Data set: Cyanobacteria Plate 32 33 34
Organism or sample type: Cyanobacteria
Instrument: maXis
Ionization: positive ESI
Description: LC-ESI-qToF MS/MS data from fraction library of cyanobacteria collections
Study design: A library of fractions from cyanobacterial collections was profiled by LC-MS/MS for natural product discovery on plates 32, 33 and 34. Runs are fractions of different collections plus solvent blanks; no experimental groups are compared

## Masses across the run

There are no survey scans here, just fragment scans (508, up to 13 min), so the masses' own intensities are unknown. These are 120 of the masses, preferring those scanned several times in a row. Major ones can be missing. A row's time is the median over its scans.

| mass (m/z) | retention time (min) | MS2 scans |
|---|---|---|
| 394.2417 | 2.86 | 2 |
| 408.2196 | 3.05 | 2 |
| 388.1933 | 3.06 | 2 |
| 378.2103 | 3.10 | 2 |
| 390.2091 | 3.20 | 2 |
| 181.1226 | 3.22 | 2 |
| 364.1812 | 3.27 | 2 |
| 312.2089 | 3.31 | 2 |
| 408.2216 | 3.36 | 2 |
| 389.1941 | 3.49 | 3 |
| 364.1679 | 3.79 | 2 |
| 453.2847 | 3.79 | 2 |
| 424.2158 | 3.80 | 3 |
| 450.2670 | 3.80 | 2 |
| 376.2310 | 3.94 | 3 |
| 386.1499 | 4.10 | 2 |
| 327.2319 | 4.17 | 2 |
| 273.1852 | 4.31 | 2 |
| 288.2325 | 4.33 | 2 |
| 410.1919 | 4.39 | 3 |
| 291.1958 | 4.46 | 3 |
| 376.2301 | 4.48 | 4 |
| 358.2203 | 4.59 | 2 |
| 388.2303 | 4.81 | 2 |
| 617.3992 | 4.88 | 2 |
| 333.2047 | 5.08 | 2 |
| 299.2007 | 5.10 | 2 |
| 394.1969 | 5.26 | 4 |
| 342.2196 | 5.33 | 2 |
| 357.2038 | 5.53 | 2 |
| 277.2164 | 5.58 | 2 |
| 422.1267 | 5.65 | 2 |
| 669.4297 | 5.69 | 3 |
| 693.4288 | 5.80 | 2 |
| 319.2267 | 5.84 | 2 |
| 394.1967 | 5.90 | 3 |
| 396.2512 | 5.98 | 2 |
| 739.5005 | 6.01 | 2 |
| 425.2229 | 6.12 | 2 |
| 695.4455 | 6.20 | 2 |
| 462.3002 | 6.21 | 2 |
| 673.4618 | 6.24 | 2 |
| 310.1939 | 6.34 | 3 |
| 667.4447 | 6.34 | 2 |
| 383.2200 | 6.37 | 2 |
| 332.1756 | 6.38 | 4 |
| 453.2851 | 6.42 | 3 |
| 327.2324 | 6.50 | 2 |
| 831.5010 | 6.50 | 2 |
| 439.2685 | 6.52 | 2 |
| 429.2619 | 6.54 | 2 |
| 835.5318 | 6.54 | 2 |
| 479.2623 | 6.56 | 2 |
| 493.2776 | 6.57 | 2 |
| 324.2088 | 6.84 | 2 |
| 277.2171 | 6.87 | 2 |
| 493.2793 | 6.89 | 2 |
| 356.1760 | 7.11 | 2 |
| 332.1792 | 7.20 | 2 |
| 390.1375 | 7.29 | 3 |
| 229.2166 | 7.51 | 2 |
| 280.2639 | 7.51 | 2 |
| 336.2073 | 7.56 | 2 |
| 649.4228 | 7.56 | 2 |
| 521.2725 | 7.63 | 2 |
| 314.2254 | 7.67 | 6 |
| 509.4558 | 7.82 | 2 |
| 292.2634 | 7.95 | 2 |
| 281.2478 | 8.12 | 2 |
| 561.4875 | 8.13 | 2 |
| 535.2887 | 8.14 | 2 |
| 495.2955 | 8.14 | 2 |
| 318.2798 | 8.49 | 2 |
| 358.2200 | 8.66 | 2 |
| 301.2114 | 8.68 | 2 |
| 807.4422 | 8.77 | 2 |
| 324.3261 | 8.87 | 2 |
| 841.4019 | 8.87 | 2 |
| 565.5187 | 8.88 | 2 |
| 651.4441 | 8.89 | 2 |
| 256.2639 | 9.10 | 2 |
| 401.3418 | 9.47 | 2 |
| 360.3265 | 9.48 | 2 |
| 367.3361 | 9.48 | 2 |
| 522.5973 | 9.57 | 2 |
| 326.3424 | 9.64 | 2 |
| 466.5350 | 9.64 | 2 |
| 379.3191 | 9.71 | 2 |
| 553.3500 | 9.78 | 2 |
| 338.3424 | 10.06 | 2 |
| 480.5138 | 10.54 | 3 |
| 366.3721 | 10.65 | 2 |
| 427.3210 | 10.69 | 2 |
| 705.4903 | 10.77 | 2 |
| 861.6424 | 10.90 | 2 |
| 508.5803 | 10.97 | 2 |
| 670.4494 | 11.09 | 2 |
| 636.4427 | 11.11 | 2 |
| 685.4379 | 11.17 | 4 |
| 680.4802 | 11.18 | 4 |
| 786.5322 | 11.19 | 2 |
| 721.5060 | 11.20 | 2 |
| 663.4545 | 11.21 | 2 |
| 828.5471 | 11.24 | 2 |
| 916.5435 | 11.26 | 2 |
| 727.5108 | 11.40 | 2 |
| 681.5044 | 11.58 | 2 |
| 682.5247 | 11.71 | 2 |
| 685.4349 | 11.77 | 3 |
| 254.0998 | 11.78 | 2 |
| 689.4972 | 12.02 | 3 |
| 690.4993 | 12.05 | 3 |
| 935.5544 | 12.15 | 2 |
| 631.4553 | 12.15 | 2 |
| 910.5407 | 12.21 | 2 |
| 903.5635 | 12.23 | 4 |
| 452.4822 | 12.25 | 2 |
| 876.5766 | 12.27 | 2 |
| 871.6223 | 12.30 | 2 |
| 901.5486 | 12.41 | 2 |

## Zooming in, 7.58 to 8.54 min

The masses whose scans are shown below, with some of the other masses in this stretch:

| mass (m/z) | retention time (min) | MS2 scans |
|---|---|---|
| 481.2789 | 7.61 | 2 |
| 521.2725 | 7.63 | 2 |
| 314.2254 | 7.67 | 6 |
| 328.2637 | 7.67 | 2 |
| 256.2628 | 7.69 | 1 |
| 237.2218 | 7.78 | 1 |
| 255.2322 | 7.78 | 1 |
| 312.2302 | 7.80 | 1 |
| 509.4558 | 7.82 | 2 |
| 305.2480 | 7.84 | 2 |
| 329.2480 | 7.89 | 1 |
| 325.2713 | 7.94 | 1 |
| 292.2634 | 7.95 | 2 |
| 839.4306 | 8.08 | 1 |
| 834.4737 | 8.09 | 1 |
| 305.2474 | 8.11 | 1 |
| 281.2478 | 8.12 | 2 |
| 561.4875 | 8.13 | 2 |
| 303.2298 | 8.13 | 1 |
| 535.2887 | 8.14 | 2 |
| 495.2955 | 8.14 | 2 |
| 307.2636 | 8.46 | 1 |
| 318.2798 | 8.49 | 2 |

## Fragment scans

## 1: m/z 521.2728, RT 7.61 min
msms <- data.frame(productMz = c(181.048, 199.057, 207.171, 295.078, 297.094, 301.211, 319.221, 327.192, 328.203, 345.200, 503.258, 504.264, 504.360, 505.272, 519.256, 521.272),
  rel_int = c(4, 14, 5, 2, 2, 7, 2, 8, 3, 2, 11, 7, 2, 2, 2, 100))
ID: Tentative composition C26H42NaO9+. Confidence 0.74.
Peak assignments:
199.057 C7H12NaO5+
207.171 C12H24NaO+
295.078 C12H16NaO7+
297.094 C12H18NaO7+
327.192 C19H28NaO3+
503.258 C26H40NaO8+ loss of H2O
521.272 C26H42NaO9+ precursor

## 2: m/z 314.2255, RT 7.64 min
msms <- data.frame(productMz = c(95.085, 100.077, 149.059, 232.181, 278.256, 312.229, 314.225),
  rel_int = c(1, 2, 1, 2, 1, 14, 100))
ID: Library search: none. No formula scored well. Small ions: 100.077 C5H10NO+, 95.085 C7H11+.

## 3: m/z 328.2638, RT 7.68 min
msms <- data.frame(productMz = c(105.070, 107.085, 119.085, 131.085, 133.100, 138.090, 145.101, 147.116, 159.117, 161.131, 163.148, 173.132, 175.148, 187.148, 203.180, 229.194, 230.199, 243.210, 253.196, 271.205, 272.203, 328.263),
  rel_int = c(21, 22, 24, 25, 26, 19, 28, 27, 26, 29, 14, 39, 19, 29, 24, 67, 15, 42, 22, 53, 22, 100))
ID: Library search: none. Candidate ion formulas, none certain: C22H34NO+ 0.84. Under C22H34NO+: fragment formulas: 271.205 C19H27O+, 253.196 C19H25+, 243.210 C18H27+, 229.194 C17H25+, 203.180 C15H23+, 187.148 C14H19+, 175.148 C13H19+, 173.132 C13H17+, 163.148 C12H19+, 161.131 C12H17+, 159.117 C12H15+, 147.116 C11H15+, 145.101 C11H13+, 138.090 C8H12NO+, 133.100 C10H13+, 131.085 C10H11+, 119.085 C9H11+, 107.085 C8H11+, 105.070 C8H9+.

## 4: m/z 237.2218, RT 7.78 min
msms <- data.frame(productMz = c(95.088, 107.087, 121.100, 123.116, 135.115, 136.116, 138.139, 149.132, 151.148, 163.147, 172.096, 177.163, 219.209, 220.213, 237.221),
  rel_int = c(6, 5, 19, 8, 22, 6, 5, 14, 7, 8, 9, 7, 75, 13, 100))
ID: Ion formula C16H29O+; adduct and structure open. A better scan would help confirm this.

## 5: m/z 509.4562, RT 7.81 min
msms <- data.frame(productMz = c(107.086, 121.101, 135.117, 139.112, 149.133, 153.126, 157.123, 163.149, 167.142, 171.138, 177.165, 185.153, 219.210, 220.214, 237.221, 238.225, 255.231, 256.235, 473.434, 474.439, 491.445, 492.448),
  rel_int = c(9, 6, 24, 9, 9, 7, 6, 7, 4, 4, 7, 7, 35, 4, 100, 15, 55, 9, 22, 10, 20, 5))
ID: Ion formula C32H61O4+; adduct and structure open. Confidence 1.00.
Peak assignments:
107.086 C8H11+
121.101 C9H13+
135.117 C10H15+
139.112 C9H15O+
149.133 C11H17+
157.123 C9H17O2+
163.149 C12H19+
167.142 C11H19O+
171.138 C10H19O2+
185.153 C11H21O2+
219.210 C16H27+
237.221 C16H29O+
255.231 C16H31O2+
473.434 C32H57O2+ loss of 2 H2O
491.445 C32H59O3+ loss of H2O

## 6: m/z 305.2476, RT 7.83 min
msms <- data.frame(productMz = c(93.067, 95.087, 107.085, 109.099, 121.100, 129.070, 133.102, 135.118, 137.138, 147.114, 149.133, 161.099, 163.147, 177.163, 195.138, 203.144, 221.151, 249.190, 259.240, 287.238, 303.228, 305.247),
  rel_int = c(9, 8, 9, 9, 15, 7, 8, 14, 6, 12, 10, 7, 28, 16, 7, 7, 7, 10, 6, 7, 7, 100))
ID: Ion formula C20H33O2+; adduct and structure open.

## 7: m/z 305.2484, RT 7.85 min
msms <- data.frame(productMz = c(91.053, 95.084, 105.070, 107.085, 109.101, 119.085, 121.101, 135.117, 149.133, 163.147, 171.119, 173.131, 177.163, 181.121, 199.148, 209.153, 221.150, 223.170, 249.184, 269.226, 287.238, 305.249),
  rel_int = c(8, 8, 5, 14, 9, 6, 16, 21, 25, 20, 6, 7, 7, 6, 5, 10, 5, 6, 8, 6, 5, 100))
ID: Ion formula C20H33O2+; adduct and structure open. Confidence 1.00.
Peak assignments:
105.070 C8H9+
107.085 C8H11+
109.101 C8H13+
119.085 C9H11+
121.101 C9H13+
135.117 C10H15+
149.133 C11H17+
163.147 C12H19+
177.163 C13H21+
209.153 C13H21O2+ loss of C7H12
223.170 C14H23O2+ loss of C6H10
249.184 C16H25O2+ loss of C4H8
269.226 C20H29+ loss of 2 H2O
287.238 C20H31O+ loss of H2O
305.249 C20H33O2+ precursor

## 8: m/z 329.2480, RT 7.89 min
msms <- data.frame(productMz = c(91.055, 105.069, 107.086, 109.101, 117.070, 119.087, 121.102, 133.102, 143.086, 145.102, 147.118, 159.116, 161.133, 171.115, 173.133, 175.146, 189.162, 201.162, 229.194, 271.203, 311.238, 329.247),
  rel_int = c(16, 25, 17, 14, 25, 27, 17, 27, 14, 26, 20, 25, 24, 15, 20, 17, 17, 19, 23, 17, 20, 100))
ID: Ion formula C22H33O2+; adduct and structure open. Confidence 1.00.
Peak assignments:
91.055 C7H7+
105.069 C8H9+
107.086 C8H11+
109.101 C8H13+
117.070 C9H9+
121.102 C9H13+
133.102 C10H13+
143.086 C11H11+
147.118 C11H15+
159.116 C12H15+
161.133 C12H17+
173.133 C13H17+
189.162 C14H21+
229.194 C17H25+
311.238 C22H31O+ loss of H2O
329.247 C22H33O2+ precursor

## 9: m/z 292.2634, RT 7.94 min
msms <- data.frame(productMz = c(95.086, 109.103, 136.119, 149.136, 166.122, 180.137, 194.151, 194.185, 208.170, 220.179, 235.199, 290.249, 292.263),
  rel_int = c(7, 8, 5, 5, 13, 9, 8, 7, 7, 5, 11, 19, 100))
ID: Tentative composition C19H34NO+.

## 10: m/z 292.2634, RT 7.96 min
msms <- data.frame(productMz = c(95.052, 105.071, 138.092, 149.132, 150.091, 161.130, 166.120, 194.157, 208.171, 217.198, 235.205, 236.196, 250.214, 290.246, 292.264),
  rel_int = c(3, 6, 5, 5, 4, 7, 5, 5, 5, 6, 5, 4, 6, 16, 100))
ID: Likely formula C19H33NO ([M+H]+, ion C19H34NO+).

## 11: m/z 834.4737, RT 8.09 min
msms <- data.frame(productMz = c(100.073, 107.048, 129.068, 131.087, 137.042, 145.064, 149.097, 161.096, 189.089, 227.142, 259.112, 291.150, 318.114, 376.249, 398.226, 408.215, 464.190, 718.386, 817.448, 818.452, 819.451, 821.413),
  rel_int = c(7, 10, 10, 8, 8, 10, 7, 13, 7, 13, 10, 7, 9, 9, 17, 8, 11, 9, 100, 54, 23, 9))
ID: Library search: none. No formula scored well. Neutral losses: NH3 to 817.448. Small ions: 149.097 C10H13O+.

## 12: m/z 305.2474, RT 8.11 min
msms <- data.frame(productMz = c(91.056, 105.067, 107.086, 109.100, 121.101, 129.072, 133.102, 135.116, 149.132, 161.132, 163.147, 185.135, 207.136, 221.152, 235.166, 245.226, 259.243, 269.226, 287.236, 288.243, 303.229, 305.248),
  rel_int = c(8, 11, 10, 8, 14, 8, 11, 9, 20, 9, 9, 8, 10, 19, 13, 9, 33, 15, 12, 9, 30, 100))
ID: Tentatively the lipid FA 20:4 (C20H32O2, [M+H]+). Confidence 0.56.
Peak assignments:
107.086 C8H11+
121.101 C9H13+
133.102 C10H13+
149.132 C11H17+
161.132 C12H17+
207.136 C13H19O2+ loss of C7H14
221.152 C14H21O2+ loss of C6H12
245.226 C18H29+ loss of C2H4O2
259.243 C19H31+ loss of CH2O2
269.226 C20H29+ loss of 2 H2O
287.236 C20H31O+ loss of H2O
305.248 C20H33O2+ precursor

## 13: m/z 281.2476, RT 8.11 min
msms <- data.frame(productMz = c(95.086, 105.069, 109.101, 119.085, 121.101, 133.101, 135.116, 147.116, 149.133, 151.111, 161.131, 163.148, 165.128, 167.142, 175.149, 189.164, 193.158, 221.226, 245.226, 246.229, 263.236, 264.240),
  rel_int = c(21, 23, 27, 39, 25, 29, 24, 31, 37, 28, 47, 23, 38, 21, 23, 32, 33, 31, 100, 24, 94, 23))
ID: Likely formula C18H32O2 ([M+H]+, ion C18H33O2+). Confidence 0.98.
Peak assignments:
95.086 C7H11+
105.069 C8H9+
109.101 C8H13+
119.085 C9H11+
121.101 C9H13+
133.101 C10H13+
135.116 C10H15+
147.116 C11H15+
149.133 C11H17+
151.111 C10H15O+
163.148 C12H19+
165.128 C11H17O+
167.142 C11H19O+
193.158 C13H21O+ loss of C5H12O
221.226 C16H29+ loss of C2H4O2
245.226 C18H29+ loss of 2 H2O
263.236 C18H31O+ loss of H2O

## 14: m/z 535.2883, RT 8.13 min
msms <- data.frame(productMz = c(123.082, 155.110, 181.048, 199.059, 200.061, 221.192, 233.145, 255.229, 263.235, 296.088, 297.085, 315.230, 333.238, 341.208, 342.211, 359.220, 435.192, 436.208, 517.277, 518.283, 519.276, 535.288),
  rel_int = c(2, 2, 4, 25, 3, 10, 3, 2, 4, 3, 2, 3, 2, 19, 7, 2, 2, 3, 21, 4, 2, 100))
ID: Likely formula C27H44O9 ([M+Na]+, ion C27H44NaO9+). Confidence 0.90.
Peak assignments:
181.048 C7H10NaO4+
199.059 C9H11O5+
263.235 C16H32NaO+
333.238 C19H34NaO3+
341.208 C20H30NaO3+
436.208 C21H33NaO8+•
517.277 C27H42NaO8+ loss of H2O
535.288 C27H44NaO9+ precursor

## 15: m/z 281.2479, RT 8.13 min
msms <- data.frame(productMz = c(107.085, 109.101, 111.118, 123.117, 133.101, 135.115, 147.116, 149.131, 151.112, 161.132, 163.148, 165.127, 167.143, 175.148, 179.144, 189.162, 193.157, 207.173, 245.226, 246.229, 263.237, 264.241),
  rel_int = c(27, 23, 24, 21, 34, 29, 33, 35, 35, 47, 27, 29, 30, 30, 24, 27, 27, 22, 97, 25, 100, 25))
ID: Likely formula C18H32O2 ([M+H]+, ion C18H33O2+). Confidence 0.79.
Peak assignments:
107.085 C8H11+
109.101 C8H13+
111.118 C8H15+
123.117 C9H15+
133.101 C10H13+
147.116 C11H15+
151.112 C10H15O+
163.148 C12H19+
165.127 C11H17O+
167.143 C11H19O+
207.173 C14H23O+ loss of C4H10O
245.226 C18H29+ loss of 2 H2O
263.237 C18H31O+ loss of H2O

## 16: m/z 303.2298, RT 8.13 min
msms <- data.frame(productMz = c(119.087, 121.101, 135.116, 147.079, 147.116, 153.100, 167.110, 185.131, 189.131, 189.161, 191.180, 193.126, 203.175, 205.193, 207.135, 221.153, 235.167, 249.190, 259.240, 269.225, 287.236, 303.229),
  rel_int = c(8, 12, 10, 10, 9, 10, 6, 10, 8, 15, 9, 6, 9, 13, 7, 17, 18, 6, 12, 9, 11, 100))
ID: Comes out with scan 13, and the two masses fit one molecule, C18H32O2, as [M+H]+ there and [M+Na]+ here. The ion is then C18H32NaO2+.
Peak assignments:
121.101 C9H13+
135.116 C10H15+
147.079 C8H12NaO+
147.116 C11H15+
191.180 C14H23+
207.135 C11H20NaO2+ loss of C7H12
235.167 C13H24NaO2+ loss of C5H8
303.229 C18H32NaO2+ precursor

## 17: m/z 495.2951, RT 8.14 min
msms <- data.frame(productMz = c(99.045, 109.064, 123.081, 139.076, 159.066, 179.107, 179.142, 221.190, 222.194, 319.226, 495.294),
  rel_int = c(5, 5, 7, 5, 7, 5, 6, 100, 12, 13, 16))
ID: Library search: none. No formula scored well. Small ions: 123.081 C8H11O+, 99.045 C5H7O2+.

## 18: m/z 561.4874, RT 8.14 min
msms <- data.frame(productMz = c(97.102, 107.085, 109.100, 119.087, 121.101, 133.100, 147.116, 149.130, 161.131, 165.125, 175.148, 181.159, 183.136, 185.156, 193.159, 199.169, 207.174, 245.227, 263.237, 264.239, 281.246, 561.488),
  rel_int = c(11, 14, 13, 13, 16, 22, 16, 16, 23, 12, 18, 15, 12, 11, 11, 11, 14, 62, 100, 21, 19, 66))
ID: Elutes with scan 13, and together they fit one molecule, C18H32O2, as [M+H]+ there and [2M+H]+ here. The ion is then C36H65O4+.
Peak assignments:
97.102 C7H13+
107.085 C8H11+
121.101 C9H13+
133.100 C10H13+
147.116 C11H15+
175.148 C13H19+
181.159 C12H21O+
193.159 C13H21O+
199.169 C12H23O2+
207.174 C14H23O+
245.227 C18H29+
263.237 C18H31O+
281.246 C18H33O2+
561.488 C36H65O4+ precursor

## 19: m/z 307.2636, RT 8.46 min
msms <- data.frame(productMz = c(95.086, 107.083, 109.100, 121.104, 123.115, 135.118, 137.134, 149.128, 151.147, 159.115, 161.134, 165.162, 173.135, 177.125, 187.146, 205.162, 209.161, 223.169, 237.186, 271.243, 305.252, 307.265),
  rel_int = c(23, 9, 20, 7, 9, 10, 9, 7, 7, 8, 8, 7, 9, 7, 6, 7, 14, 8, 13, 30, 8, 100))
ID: Ion formula C20H35O2+; adduct and structure open.

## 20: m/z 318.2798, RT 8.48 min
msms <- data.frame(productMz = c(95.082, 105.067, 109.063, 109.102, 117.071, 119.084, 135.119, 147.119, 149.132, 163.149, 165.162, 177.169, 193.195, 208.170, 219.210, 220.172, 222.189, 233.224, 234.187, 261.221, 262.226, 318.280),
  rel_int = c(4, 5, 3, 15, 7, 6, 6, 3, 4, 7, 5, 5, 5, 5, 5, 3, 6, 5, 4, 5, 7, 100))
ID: Ion formula C21H36NO+; adduct and structure open.

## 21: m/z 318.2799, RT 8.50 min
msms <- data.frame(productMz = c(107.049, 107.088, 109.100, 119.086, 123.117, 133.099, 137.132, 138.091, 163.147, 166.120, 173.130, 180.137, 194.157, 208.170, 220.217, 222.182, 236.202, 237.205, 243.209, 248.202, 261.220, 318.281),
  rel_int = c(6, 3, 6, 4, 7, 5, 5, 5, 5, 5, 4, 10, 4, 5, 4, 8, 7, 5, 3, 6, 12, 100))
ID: Tentative composition C21H36NO+. Confidence 0.84.
Peak assignments:
107.049 C7H7O+
119.086 C9H11+
123.117 C9H15+
137.132 C10H17+
138.091 C8H12NO+
163.147 C12H19+
180.137 C11H18NO+
208.170 C13H22NO+
236.202 C15H26NO+ loss of C6H10
243.209 C18H27+ loss of C3H9NO
248.202 C16H26NO+ loss of C5H10
261.220 C18H29O+ loss of C3H7N
318.281 C21H36NO+ precursor

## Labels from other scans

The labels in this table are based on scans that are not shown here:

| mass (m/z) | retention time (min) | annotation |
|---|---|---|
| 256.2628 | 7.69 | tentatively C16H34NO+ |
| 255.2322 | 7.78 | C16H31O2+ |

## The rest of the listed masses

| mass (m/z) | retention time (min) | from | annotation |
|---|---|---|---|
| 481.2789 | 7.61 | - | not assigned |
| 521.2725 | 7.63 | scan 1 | tentatively C26H42NaO9+ |
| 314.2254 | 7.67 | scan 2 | not assigned |
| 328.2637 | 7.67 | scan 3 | not assigned |
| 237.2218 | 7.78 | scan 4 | probably C16H29O+ |
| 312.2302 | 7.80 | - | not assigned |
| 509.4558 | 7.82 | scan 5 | C32H61O4+ |
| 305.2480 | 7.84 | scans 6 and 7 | probably C20H33O2+ |
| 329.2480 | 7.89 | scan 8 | C22H33O2+ |
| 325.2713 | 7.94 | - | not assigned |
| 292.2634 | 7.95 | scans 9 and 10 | probably C19H33NO [M+H]+ |
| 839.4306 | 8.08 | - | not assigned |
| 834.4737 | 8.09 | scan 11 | not assigned |
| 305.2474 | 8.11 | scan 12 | tentatively FA 20:4, C20H32O2 [M+H]+ |
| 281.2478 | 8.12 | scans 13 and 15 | probably C18H32O2 [M+H]+ |
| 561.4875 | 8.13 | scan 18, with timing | probably [2M+H]+ of the molecule that gives 281.2478 (C18H32O2) |
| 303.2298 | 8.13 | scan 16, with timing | probably [M+Na]+ of the molecule that gives 281.2478 (C18H32O2) |
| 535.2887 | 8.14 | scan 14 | probably C27H44O9 [M+Na]+ |
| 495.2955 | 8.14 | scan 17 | not assigned |
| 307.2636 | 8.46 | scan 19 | probably C20H35O2+ |
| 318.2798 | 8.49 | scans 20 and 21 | probably C21H36NO+ |

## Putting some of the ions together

- At 8.12 min, 3 masses probably come from one molecule, C18H32O2: 281.2478 [M+H]+, 303.2298 [M+Na]+ and 561.4875 [2M+H]+.